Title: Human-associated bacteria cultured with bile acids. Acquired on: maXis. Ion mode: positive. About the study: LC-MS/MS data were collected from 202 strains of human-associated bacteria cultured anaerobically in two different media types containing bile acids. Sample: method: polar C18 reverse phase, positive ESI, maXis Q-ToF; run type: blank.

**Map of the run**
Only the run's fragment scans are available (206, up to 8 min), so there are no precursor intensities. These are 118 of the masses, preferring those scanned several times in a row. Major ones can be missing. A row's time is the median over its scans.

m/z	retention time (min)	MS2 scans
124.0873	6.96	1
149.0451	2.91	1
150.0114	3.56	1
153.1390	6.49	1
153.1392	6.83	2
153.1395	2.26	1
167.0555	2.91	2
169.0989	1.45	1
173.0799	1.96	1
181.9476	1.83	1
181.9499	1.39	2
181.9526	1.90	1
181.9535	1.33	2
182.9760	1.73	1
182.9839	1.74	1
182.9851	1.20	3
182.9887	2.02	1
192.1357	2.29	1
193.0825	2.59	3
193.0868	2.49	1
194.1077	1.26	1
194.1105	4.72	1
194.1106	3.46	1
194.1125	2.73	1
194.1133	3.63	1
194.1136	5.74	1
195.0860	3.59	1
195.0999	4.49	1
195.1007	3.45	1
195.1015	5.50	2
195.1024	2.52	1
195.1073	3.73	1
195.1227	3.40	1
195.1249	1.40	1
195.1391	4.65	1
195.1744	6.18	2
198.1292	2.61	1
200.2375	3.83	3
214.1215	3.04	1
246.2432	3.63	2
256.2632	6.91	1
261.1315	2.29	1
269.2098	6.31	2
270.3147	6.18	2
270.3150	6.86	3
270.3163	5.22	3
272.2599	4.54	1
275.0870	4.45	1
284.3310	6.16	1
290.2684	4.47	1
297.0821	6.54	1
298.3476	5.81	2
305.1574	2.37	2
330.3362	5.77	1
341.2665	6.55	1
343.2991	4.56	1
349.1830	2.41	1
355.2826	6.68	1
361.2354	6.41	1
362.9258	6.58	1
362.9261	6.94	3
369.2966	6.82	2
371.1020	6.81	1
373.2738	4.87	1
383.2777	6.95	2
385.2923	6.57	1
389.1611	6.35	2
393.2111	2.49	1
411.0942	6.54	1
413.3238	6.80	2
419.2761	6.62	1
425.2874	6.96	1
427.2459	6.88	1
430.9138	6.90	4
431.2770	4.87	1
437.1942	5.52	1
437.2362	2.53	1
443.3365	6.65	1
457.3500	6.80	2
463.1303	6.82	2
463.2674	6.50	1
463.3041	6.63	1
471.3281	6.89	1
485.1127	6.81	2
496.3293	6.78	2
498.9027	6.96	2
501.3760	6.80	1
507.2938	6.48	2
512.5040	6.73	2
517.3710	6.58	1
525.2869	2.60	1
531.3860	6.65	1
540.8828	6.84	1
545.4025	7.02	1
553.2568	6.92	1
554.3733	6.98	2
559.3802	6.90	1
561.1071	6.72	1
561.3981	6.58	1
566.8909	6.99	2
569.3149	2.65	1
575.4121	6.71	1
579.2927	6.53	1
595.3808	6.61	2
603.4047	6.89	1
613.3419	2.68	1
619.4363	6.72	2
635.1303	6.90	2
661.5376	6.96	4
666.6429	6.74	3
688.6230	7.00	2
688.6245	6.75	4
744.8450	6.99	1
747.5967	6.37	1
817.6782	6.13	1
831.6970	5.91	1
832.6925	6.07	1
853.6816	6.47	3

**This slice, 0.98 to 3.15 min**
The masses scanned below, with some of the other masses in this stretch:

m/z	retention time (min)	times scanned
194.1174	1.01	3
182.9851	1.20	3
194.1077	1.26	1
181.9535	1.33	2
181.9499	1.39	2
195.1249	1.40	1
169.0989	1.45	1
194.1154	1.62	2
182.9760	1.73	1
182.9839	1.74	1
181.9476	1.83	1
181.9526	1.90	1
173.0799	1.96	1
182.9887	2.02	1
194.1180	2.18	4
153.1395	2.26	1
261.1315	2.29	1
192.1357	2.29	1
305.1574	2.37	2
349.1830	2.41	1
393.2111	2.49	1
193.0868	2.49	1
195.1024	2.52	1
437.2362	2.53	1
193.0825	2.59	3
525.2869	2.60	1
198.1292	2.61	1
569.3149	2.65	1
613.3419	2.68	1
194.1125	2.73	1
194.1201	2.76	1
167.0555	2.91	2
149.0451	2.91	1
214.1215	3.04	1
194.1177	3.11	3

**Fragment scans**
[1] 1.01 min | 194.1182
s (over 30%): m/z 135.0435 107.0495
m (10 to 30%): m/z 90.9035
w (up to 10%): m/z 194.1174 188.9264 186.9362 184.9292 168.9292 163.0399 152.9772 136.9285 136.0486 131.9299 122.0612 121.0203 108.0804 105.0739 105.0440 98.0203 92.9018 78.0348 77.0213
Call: Ion formula C11H16NO2+; adduct and structure open. This scan alone may not settle the call.
Annotated peaks: 107.0495 = C7H7O+ loss of C4H9NO; 108.0804 = C7H10N+ loss of C4H6O2; 135.0435 = C8H7O2+ loss of C3H9N; 194.1174 = C11H16NO2+ (precursor)

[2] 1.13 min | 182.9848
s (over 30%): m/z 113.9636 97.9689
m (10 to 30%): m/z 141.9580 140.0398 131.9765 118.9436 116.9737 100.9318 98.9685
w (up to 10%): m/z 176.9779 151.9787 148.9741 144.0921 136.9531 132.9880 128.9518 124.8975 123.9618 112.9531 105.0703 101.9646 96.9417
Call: Likely inorganic or metal-containing ion.

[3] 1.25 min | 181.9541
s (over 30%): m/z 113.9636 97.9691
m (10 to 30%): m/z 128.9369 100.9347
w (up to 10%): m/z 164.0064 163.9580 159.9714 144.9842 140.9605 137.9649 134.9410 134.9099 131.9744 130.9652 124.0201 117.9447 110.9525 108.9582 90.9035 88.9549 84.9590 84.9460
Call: Likely inorganic or metal-containing ion.

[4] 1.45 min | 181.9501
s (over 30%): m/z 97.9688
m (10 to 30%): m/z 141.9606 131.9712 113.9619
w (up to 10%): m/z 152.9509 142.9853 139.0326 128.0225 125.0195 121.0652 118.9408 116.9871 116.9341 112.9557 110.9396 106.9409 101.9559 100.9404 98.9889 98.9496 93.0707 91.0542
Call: Likely inorganic or metal-containing ion.

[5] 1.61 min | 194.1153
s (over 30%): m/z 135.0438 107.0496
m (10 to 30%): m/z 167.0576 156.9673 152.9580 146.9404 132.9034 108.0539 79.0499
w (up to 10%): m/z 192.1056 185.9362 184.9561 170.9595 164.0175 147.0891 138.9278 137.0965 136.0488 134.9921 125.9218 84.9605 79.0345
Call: No confident match or formula.

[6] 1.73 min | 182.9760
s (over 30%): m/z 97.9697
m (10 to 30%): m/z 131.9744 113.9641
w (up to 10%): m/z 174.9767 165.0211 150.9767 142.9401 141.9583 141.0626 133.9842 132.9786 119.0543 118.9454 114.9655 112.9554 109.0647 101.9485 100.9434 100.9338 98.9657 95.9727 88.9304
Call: Likely inorganic or metal-containing ion.

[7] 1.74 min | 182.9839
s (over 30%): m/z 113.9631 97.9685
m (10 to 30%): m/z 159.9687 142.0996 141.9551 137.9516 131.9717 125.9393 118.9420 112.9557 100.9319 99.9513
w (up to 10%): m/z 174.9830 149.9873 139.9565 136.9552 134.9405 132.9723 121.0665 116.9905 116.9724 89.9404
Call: Likely inorganic or metal-containing ion.

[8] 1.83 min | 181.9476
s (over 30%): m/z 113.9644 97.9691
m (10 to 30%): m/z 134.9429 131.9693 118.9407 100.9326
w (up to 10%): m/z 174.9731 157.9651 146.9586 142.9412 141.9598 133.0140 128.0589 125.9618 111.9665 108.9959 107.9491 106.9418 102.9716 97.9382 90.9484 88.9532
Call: Likely inorganic or metal-containing ion.

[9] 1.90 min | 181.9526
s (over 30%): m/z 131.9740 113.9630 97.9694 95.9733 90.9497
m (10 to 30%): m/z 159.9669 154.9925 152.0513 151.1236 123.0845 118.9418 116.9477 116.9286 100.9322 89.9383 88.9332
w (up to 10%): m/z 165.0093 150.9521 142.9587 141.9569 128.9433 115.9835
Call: Likely inorganic or metal-containing ion.

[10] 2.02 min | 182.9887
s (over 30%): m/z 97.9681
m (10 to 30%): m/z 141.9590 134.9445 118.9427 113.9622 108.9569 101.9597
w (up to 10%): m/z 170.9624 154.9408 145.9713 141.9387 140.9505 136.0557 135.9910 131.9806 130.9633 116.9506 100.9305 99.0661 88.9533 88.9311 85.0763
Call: Likely inorganic or metal-containing ion.

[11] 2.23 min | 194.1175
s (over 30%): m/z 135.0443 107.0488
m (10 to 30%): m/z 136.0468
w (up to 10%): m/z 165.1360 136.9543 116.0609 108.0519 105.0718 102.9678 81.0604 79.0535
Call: Ion formula C11H16NO2+; adduct and structure open. This scan alone may not settle the call.
Annotated peaks: 107.0488 = C7H7O+ loss of C4H9NO; 135.0443 = C8H7O2+ loss of C3H9N

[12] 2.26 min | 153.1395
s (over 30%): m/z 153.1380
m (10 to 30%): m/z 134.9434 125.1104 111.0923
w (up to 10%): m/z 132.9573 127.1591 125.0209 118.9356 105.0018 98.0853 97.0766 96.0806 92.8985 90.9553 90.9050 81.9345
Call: Tentative composition C9H17N2+.

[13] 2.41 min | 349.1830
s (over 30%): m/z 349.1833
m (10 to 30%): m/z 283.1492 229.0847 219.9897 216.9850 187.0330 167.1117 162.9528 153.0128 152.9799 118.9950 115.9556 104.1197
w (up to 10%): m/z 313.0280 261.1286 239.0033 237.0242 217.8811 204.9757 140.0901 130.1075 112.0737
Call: Tentative composition C18H23F2N4O+. This scan alone may not settle the call.

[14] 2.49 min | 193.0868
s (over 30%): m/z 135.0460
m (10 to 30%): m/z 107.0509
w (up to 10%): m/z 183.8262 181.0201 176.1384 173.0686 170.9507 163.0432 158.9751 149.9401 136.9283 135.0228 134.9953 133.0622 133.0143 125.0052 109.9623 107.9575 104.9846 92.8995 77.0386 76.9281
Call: Ion formula C11H13O3+; adduct and structure open. This scan alone may not settle the call. Some main peaks are unassigned, so the spectrum may be mixed.

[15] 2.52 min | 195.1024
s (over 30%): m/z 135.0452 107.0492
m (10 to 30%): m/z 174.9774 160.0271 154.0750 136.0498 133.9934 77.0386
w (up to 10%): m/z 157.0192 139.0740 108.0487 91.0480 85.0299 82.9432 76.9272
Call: Ion formula C11H15O3+; adduct and structure open. This scan alone may not settle the call.

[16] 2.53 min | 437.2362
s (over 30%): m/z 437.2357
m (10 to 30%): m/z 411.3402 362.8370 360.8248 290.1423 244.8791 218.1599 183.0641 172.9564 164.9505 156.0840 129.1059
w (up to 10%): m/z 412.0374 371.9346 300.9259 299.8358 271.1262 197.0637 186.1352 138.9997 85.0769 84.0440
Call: Tentative composition C19H34N4NaO6+. This ion alone may not settle the call.

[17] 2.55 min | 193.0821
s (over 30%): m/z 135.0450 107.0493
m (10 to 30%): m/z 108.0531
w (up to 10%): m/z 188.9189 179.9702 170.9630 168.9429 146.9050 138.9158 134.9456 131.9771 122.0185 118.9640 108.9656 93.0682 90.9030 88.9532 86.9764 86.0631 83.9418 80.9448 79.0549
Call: No annotation.

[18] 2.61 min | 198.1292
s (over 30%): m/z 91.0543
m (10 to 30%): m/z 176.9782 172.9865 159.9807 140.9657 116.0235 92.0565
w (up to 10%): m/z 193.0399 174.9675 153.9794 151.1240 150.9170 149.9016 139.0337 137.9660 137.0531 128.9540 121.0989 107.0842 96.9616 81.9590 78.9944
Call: Ion formula C14H16N+; adduct and structure open. This scan alone may not settle the call.
Annotated peaks: 91.0543 = C7H7+

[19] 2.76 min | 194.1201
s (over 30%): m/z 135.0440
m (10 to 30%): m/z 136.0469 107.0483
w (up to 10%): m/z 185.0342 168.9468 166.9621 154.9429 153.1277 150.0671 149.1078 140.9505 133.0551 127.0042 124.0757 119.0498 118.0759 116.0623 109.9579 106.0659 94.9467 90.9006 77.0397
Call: Low-mass fragments fit 106.0659 C7H8N+.

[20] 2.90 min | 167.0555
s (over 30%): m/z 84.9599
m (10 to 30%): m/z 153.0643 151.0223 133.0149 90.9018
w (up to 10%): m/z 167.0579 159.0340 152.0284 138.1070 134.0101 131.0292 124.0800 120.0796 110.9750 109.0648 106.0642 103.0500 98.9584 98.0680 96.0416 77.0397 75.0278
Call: Tentative composition C5H11O6+. This scan alone may not settle the call. Some main peaks are unassigned, so the spectrum may be mixed.

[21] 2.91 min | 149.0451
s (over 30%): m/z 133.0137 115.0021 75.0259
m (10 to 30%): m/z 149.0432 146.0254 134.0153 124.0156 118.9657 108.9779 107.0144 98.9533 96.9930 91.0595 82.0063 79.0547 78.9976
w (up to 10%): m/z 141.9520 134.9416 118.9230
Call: Tentative composition C6H13S2+. Some main peaks are unassigned, so the spectrum may be mixed.

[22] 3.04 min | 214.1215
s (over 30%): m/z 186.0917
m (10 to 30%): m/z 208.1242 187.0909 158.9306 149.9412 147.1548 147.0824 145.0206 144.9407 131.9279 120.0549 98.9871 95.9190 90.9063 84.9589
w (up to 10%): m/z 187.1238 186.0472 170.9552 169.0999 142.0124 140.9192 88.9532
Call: Tentative composition C14H16NO+. This scan alone may not settle the call. Some main peaks are unassigned, so the spectrum may be mixed.

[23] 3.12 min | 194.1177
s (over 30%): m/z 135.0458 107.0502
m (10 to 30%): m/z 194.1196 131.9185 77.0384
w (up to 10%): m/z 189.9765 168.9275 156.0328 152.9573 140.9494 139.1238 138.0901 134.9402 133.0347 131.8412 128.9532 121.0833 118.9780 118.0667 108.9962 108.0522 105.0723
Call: Ion formula C11H16NO2+; adduct and structure open. This scan alone may not settle the call. Some main peaks are unassigned, so the spectrum may be mixed.

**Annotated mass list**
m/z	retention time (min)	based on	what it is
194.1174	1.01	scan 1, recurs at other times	probably C11H16NO2+ (perhaps background, or a peak's tail)
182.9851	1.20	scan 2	probably an inorganic or metal-containing ion
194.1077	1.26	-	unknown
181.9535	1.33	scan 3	probably an inorganic or metal-containing ion
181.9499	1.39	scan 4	probably an inorganic or metal-containing ion
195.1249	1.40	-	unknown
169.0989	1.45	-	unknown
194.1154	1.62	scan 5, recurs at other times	unknown (perhaps background, or a peak's tail)
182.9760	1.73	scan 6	probably an inorganic or metal-containing ion
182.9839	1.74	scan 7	probably an inorganic or metal-containing ion
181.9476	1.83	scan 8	probably an inorganic or metal-containing ion
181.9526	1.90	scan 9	probably an inorganic or metal-containing ion
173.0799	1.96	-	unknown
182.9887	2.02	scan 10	probably an inorganic or metal-containing ion
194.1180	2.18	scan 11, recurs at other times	probably C11H16NO2+ (perhaps background, or a peak's tail)
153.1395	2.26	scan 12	tentatively C9H17N2+
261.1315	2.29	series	probably a PEG-type polymer or detergent, one of a series 44.026 Da apart in neutral mass
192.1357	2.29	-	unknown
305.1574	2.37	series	probably a PEG-type polymer or detergent, one of a series 44.026 Da apart in neutral mass
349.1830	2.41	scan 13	tentatively C18H23F2N4O+
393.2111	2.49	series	probably a PEG-type polymer or detergent, one of a series 44.026 Da apart in neutral mass
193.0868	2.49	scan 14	probably C11H13O3+ (the spectrum may be mixed)
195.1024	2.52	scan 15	probably C11H15O3+
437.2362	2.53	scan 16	tentatively C19H34N4NaO6+
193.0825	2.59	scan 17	unknown
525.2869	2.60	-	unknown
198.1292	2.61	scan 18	probably C14H16N+
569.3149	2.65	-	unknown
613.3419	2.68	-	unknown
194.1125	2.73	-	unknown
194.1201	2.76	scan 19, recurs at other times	unknown (perhaps background, or a peak's tail)
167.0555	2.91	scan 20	tentatively C5H11O6+ (the spectrum may be mixed)
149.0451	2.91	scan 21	tentatively C6H13S2+ (the spectrum may be mixed)
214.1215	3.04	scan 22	tentatively C14H16NO+ (the spectrum may be mixed)
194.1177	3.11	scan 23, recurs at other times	probably C11H16NO2+ (the spectrum may be mixed) (perhaps background, or a peak's tail)